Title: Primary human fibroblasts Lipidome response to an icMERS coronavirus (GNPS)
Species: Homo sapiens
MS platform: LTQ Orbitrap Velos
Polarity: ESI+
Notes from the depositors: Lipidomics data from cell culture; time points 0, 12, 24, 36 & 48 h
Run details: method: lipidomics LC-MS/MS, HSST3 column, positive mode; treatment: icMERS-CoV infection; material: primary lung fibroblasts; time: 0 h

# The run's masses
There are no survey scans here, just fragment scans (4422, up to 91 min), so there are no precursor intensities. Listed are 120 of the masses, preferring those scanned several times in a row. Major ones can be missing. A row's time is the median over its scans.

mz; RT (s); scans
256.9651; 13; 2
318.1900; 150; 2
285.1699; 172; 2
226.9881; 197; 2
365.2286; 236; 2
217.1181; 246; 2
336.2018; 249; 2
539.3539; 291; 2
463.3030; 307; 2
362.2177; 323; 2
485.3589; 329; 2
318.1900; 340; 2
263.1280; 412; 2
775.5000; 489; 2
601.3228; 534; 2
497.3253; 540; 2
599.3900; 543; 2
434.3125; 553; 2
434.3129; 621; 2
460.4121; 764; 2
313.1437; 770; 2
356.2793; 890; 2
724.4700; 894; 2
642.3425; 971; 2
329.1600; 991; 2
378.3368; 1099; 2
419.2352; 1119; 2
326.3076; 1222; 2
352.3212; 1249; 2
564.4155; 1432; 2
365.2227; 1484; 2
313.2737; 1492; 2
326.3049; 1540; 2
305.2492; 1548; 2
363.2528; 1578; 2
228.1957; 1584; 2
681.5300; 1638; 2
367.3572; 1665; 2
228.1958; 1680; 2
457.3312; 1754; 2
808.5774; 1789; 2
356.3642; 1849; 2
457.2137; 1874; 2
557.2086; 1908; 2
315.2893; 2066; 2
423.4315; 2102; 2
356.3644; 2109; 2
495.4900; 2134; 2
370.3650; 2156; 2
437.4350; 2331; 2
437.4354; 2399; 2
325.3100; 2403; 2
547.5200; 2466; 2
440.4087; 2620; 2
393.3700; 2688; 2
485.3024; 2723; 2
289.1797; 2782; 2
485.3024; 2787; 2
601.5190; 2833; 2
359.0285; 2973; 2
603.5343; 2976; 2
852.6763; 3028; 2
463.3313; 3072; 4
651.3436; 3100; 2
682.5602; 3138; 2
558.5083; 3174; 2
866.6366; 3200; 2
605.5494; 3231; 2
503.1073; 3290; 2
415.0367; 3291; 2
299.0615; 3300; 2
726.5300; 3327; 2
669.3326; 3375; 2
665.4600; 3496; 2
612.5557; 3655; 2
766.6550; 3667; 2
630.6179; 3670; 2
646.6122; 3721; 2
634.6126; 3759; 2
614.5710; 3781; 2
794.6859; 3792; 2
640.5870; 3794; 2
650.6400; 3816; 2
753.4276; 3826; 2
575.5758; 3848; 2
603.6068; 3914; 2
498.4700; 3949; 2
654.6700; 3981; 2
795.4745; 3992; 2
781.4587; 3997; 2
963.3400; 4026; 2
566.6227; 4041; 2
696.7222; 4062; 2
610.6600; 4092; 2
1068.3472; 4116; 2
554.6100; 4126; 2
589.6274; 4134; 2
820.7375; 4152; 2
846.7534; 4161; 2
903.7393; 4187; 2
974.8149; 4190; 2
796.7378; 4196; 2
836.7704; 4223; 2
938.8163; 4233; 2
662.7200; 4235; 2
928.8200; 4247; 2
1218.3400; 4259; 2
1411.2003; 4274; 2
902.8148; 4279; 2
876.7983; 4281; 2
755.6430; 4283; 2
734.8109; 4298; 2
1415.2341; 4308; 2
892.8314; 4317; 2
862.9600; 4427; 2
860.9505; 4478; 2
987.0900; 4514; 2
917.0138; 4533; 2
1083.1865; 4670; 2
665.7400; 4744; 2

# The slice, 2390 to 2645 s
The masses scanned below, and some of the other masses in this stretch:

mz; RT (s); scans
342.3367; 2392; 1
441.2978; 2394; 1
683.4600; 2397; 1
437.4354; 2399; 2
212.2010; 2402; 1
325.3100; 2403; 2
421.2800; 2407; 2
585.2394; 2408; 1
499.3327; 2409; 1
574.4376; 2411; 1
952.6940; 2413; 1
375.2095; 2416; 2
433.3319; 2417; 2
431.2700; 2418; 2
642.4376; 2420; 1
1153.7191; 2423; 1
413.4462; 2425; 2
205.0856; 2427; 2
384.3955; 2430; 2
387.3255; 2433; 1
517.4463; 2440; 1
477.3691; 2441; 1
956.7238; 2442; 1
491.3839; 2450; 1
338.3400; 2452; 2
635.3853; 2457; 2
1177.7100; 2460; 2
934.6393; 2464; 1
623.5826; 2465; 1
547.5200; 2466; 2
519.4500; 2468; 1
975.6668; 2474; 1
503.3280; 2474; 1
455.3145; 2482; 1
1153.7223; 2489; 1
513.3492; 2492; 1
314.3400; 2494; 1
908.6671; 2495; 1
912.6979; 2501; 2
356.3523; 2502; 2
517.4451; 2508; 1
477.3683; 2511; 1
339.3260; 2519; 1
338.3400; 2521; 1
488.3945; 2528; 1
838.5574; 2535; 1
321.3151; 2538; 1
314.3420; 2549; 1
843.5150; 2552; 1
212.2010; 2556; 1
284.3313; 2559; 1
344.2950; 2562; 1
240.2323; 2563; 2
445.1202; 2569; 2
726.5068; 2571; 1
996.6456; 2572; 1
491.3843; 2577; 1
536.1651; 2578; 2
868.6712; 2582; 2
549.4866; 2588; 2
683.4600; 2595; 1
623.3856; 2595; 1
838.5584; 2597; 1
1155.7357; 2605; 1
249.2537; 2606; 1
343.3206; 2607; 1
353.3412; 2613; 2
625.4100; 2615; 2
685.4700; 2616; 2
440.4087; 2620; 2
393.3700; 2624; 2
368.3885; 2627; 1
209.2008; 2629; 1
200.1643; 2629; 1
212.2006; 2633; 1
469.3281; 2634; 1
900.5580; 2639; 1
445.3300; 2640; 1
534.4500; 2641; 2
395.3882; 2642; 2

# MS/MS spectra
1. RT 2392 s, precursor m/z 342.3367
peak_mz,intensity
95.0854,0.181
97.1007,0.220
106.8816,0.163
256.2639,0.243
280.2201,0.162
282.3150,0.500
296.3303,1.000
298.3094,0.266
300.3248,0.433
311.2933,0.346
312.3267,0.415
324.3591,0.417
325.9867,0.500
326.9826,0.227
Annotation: Ion C21H44NO2+, likely [M+H]+ of C21H43NO2; structure open. Estimated probability 0.89.
Structure candidates for C21H43NO2 [M+H]+, most likely first: CCCCCCCCCCCCCCCNC(CC(C)C)C(=O)O 0.14 | CCCCCCCCCCCCCCCNC(C(=O)O)C(C)CC 0.09 | other 0.77
Assigned peaks: m/z 95.0854 C7H11+ | m/z 97.1007 C7H13+ | m/z 256.2639 C16H34NO+ (loss of C5H10O) | m/z 282.3150 C19H40N+ (loss of C2H4O2) | m/z 296.3303 C20H42N+ (loss of CH2O2) | m/z 298.3094 C19H40NO+ (loss of C2H4O) | m/z 300.3248 C19H42NO+ (loss of C2H2O) | m/z 311.2933 C20H39O2+ (loss of CH5N) | m/z 312.3267 C20H42NO+ (loss of CH2O)

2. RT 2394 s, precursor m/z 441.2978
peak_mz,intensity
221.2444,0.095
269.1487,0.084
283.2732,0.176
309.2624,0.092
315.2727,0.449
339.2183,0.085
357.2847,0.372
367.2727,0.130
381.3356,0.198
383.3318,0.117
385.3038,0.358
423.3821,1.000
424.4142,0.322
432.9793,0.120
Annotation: Best ion formula, uncertain: C26H42NaO4+. This ion alone may not settle the call.

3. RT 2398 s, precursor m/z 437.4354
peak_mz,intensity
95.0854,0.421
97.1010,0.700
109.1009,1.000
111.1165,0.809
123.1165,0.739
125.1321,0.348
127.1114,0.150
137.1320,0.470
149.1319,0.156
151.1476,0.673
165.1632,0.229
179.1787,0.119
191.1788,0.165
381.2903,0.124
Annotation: Ion C29H57O2+, likely [M+H]+ of C29H56O2; structure open. Estimated probability 0.86.
Assigned peaks: m/z 95.0854 C7H11+ | m/z 97.1010 C7H13+ | m/z 109.1009 C8H13+ | m/z 111.1165 C8H15+ | m/z 123.1165 C9H15+ | m/z 125.1321 C9H17+ | m/z 127.1114 C8H15O+ | m/z 137.1320 C10H17+ | m/z 149.1319 C11H17+ | m/z 151.1476 C11H19+ | m/z 165.1632 C12H21+ | m/z 179.1787 C13H23+ | m/z 191.1788 C14H23+

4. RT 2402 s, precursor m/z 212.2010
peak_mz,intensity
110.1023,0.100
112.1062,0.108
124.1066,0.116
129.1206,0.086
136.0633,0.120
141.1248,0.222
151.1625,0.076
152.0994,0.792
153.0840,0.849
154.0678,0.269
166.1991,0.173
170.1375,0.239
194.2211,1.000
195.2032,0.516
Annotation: Best ion formula, uncertain: C13H26NO+. A better scan would help confirm this. Some main peaks are unassigned, so the spectrum may be mixed.

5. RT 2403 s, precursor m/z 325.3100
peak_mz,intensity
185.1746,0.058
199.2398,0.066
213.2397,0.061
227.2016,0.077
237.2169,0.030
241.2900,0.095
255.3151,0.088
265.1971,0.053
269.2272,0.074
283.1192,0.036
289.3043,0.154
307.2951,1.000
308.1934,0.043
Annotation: Best ion formula, uncertain: C21H41O2+.

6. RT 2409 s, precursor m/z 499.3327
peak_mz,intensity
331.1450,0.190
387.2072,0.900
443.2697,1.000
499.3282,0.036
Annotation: Best ion formula, uncertain: C31H48O3P+. Estimated probability 0.59.
Assigned peaks: m/z 331.1450 C19H24O3P+ | m/z 387.2072 C23H32O3P+ | m/z 443.2697 C27H40O3P+ (loss of C4H8) | m/z 499.3282 C31H48O3P+ precursor

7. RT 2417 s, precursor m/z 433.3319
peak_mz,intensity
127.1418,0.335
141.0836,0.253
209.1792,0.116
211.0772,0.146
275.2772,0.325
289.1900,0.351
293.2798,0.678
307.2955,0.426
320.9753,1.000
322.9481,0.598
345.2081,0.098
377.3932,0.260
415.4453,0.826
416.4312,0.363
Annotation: Best ion formula, uncertain: C27H45O4+. Some main peaks are unassigned, so the spectrum may be mixed.

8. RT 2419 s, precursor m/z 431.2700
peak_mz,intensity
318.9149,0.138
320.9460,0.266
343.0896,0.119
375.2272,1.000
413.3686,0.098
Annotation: Best ion formula, uncertain: C28H35N2O2+. A better scan would help confirm this. Some main peaks are unassigned, so the spectrum may be mixed.

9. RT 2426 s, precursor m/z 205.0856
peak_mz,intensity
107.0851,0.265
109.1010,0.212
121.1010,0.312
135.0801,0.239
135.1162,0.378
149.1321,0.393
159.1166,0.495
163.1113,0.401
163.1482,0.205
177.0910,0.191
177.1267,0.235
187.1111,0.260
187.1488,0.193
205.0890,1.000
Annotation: Ion formula C12H13O3+; adduct and structure open. A better scan would help confirm this.

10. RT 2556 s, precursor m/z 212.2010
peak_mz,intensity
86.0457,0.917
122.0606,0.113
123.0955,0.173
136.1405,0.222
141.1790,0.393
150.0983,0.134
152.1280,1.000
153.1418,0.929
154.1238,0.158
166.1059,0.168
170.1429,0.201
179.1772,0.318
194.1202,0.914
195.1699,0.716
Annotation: Best ion formula, uncertain: C13H26NO+. Some main peaks are unassigned, so the spectrum may be mixed.

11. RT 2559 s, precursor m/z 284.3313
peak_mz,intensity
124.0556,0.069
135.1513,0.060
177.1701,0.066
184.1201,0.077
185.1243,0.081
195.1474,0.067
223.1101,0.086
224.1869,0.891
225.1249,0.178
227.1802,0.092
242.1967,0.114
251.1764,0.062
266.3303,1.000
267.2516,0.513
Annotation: Best ion formula, uncertain: C19H42N+. Some main peaks are unassigned, so the spectrum may be mixed.

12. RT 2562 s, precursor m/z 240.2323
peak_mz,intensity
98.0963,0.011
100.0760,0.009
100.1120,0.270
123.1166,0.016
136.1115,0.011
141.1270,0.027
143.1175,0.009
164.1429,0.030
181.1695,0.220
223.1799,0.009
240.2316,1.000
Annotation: Best ion formula, uncertain: C15H30NO+. Estimated probability 0.64.
Assigned peaks: m/z 98.0963 C6H12N+ | m/z 100.1120 C6H14N+ | m/z 123.1166 C9H15+ | m/z 141.1270 C9H17O+ (loss of C6H13N) | m/z 240.2316 C15H30NO+ precursor

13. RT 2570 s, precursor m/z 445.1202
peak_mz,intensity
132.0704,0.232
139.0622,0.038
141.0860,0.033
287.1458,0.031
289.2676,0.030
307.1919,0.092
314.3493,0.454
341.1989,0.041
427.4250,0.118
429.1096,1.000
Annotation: Likely siloxane background ion. A better scan would help confirm this. Estimated probability 0.93.

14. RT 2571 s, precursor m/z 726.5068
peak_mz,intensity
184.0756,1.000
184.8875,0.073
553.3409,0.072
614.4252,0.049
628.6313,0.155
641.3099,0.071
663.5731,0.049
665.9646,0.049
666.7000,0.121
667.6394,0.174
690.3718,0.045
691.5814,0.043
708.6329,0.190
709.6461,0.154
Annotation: Ion C40H73NO8P+, likely [M+H]+ of C40H72NO8P; structure open. Estimated probability 0.77. Likely class: Glycerophospholipids.
Assigned peaks: m/z 184.0756 C12H10NO+

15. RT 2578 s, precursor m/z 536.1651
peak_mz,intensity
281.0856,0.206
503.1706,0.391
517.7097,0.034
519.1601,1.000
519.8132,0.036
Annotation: Likely siloxane background ion. A better scan would help confirm this. Estimated probability 0.93.

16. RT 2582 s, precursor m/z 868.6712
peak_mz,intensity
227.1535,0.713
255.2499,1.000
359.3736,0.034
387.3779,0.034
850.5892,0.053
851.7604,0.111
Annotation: Ion formula C46H94NO13+; adduct and structure open. A better scan would help confirm this. Some main peaks are unassigned, so the spectrum may be mixed.

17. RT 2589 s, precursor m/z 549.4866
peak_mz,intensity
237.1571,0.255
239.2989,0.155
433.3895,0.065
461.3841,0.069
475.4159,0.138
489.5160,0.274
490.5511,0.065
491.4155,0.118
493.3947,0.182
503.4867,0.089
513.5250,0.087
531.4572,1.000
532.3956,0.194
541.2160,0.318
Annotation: Ion formula C35H65O4+; adduct and structure open. A better scan would help confirm this. Some main peaks are unassigned, so the spectrum may be mixed.

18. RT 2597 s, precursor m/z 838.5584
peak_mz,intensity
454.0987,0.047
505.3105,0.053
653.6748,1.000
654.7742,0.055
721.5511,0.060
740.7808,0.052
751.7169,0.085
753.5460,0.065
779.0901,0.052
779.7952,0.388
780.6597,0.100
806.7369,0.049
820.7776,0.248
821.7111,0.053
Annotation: Best ion formula, uncertain: C46H81NO10P+. Some main peaks are unassigned, so the spectrum may be mixed.

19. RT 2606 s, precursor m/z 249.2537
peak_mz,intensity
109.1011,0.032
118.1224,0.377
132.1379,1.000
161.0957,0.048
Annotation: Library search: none. No confident formula. Small ions: 132.1379 C7H18NO+, 118.1224 C6H16NO+.

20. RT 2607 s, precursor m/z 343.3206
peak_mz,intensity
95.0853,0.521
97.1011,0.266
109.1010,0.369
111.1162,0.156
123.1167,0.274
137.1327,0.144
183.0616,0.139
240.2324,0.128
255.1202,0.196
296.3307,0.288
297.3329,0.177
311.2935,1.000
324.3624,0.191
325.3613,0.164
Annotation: [M+H]+ of C21H42O3; a weak lead is 2-methoxyethyl octadecanoate, CCCCCCCCCCCCCCCCCC(=O)OCCOC or something close to it. Estimated probability 0.51.
Structure candidates for C21H42O3 [M+H]+, most likely first: 2-methoxyethyl octadecanoate, CCCCCCCCCCCCCCCCCC(=O)OCCOC 0.32 | Propylene glycol monostearate, CCCCCCCCCCCCCCCCCC(=O)OCC(C)O 0.05 | other 0.63
Assigned peaks: m/z 95.0853 C7H11+ | m/z 97.1011 C7H13+ | m/z 109.1010 C8H13+ | m/z 111.1162 C8H15+ | m/z 123.1167 C9H15+ | m/z 137.1327 C10H17+ | m/z 311.2935 C20H39O2+ (loss of CH4O)

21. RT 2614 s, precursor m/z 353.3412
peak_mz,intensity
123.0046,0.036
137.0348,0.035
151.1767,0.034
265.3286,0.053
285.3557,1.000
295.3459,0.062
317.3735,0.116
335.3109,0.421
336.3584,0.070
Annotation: Ion formula C23H45O2+; adduct and structure open. A better scan would help confirm this. Some main peaks are unassigned, so the spectrum may be mixed.

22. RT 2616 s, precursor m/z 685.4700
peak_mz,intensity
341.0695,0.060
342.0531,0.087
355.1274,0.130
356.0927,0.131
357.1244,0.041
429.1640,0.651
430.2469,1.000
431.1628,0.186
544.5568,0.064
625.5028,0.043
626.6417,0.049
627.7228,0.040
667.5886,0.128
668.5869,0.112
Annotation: Likely siloxane background ion. A better scan would help confirm this. Estimated probability 0.93.

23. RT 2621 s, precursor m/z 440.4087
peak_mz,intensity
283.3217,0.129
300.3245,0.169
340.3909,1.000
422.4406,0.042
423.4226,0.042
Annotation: Ion C27H54NO3+, likely [M+H]+ of C27H53NO3; structure open. A better scan would help confirm this. Estimated probability 0.91.
Structure candidates for C27H53NO3 [M+H]+, most likely first: CCCCCCCCCCCCCCCC(=O)OCCN1C(C)(C)CC(O)CC1(C)C (in silico) 0.18 | other 0.82
Assigned peaks: m/z 300.3245 C19H42NO+ | m/z 340.3909 C23H50N+

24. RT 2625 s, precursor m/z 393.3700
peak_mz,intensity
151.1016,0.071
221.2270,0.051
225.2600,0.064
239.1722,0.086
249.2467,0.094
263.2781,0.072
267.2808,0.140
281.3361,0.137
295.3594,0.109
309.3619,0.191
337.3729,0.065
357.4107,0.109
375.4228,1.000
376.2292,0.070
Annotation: Best ion formula, uncertain: C26H49O2+. A better scan would help confirm this. Some main peaks are unassigned, so the spectrum may be mixed.

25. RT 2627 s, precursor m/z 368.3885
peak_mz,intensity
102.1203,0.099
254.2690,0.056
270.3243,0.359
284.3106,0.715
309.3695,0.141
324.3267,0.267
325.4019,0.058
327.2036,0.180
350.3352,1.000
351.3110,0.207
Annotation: Best ion formula, uncertain: C24H50NO+.

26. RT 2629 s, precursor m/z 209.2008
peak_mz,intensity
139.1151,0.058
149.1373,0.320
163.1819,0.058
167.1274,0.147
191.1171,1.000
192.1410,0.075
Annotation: Ion formula C13H25N2+; adduct and structure open. A better scan would help confirm this. Some main peaks are unassigned, so the spectrum may be mixed.

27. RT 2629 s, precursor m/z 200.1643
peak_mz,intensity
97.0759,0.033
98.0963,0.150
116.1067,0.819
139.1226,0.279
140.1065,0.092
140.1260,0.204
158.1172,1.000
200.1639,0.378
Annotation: Ion C11H22NO2+, likely [M+H]+ of C11H21NO2; structure open. Estimated probability 0.74.
Assigned peaks: m/z 98.0963 C6H12N+ | m/z 116.1067 C6H14NO+ (loss of C5H8O) | m/z 140.1065 C8H14NO+ (loss of C3H8O) | m/z 158.1172 C8H16NO2+ (loss of C3H6) | m/z 200.1639 C11H22NO2+ precursor

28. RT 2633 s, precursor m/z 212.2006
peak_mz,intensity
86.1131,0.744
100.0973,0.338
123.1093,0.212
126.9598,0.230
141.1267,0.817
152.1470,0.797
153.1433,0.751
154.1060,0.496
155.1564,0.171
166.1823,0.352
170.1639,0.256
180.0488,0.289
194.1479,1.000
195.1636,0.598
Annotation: Best ion formula, uncertain: C13H26NO+. Some main peaks are unassigned, so the spectrum may be mixed.

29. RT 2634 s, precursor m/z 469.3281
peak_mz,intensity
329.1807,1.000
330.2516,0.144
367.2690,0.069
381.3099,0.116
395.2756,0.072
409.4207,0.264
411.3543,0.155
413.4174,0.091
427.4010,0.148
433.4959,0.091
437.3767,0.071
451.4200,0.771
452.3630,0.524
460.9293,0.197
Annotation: Best ion formula, uncertain: C28H46NaO4+. This ion alone may not settle the call.

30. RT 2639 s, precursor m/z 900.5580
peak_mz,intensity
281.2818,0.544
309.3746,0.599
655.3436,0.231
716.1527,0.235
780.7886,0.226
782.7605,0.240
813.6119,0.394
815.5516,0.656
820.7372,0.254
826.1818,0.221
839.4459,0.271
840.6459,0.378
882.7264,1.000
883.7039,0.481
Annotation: Best ion formula, uncertain: C47H83NO13P+. This ion alone may not settle the call. Some main peaks are unassigned, so the spectrum may be mixed.

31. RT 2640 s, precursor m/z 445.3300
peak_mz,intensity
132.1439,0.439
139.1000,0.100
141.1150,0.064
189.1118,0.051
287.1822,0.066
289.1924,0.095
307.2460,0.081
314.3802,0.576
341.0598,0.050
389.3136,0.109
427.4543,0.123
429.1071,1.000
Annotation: Likely siloxane background ion. A better scan would help confirm this. Estimated probability 0.92.

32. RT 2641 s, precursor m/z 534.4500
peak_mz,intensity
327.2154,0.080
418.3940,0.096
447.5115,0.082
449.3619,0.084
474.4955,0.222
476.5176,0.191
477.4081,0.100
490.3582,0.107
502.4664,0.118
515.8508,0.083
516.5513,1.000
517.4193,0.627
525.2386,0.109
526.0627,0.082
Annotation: Best ion formula, uncertain: C33H60NO4+. A better scan would help confirm this.

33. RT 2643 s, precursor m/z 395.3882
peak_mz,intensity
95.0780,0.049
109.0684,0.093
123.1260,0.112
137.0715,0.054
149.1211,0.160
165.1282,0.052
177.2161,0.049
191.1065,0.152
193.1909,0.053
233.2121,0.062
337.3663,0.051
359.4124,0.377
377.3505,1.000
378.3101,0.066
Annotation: Ion formula C26H51O2+; adduct and structure open. A better scan would help confirm this. Some main peaks are unassigned, so the spectrum may be mixed.

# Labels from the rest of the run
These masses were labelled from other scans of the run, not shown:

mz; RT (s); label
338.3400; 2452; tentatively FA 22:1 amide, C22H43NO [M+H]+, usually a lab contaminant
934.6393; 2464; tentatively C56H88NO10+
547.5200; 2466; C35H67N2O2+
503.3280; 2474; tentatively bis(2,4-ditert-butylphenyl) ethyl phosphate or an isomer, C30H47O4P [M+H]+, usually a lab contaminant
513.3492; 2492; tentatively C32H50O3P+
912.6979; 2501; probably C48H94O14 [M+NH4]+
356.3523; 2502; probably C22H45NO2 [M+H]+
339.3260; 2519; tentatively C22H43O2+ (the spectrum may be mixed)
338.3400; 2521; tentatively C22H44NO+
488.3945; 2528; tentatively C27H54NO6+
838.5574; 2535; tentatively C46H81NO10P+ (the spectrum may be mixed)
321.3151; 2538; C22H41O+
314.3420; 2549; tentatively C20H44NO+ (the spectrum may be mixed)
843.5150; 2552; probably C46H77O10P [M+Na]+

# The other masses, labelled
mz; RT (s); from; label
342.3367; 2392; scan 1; probably C21H43NO2 [M+H]+
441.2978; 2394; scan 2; tentatively C26H42NaO4+
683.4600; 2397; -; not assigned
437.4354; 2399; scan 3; probably C29H56O2 [M+H]+
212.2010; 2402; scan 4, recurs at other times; tentatively C13H26NO+ (the spectrum may be mixed) (perhaps background, or a peak's tail)
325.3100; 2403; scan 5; tentatively C21H41O2+
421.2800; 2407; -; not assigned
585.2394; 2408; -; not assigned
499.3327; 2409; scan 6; tentatively C31H48O3P+
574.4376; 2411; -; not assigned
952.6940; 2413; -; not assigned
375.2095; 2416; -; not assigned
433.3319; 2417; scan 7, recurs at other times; tentatively C27H45O4+ (the spectrum may be mixed) (perhaps background, or a peak's tail)
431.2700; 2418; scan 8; tentatively C28H35N2O2+ (the spectrum may be mixed)
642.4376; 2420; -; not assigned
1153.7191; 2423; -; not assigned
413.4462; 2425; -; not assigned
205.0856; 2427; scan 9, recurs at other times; probably C12H13O3+ (perhaps background, or a peak's tail)
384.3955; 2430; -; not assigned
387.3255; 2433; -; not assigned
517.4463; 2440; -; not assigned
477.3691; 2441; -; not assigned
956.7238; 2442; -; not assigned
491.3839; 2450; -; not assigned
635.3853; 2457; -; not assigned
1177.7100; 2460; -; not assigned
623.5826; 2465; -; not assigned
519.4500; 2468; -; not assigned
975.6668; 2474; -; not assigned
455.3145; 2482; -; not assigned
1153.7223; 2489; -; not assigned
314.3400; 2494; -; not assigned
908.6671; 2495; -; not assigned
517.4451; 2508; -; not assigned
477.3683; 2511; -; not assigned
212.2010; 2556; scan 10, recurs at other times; tentatively C13H26NO+ (the spectrum may be mixed) (perhaps background, or a peak's tail)
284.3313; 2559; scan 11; tentatively C19H42N+ (the spectrum may be mixed)
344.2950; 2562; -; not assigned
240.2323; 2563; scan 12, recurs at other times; tentatively C15H30NO+ (perhaps background, or a peak's tail)
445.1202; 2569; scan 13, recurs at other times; probably a siloxane background ion (perhaps background, or a peak's tail)
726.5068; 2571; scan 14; probably C40H72NO8P [M+H]+
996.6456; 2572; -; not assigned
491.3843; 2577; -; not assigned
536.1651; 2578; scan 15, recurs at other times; probably a siloxane background ion (perhaps background, or a peak's tail)
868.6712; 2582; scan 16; probably C46H94NO13+ (the spectrum may be mixed)
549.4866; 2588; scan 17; probably C35H65O4+ (the spectrum may be mixed)
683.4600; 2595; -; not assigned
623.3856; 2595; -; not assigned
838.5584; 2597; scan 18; tentatively C46H81NO10P+ (the spectrum may be mixed)
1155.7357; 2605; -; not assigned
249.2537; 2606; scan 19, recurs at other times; not assigned (perhaps background, or a peak's tail)
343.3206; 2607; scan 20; tentatively 2-methoxyethyl octadecanoate or an isomer, C21H42O3 [M+H]+, usually a lab contaminant
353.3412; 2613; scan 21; probably C23H45O2+ (the spectrum may be mixed)
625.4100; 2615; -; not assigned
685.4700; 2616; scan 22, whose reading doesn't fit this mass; not assigned
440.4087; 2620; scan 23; probably C27H53NO3 [M+H]+
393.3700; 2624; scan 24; tentatively C26H49O2+ (the spectrum may be mixed)
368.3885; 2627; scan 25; tentatively C24H50NO+
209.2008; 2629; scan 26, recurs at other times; probably C13H25N2+ (the spectrum may be mixed) (perhaps background, or a peak's tail)
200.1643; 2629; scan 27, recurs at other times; probably C11H21NO2 [M+H]+ (perhaps background, or a peak's tail)
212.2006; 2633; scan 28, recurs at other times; tentatively C13H26NO+ (the spectrum may be mixed) (perhaps background, or a peak's tail)
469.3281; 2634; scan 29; tentatively C28H46NaO4+
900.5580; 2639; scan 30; tentatively C47H83NO13P+ (the spectrum may be mixed)
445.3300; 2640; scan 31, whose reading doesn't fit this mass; not assigned
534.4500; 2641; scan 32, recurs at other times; tentatively C33H60NO4+ (perhaps background, or a peak's tail)
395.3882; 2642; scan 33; probably C26H51O2+ (the spectrum may be mixed)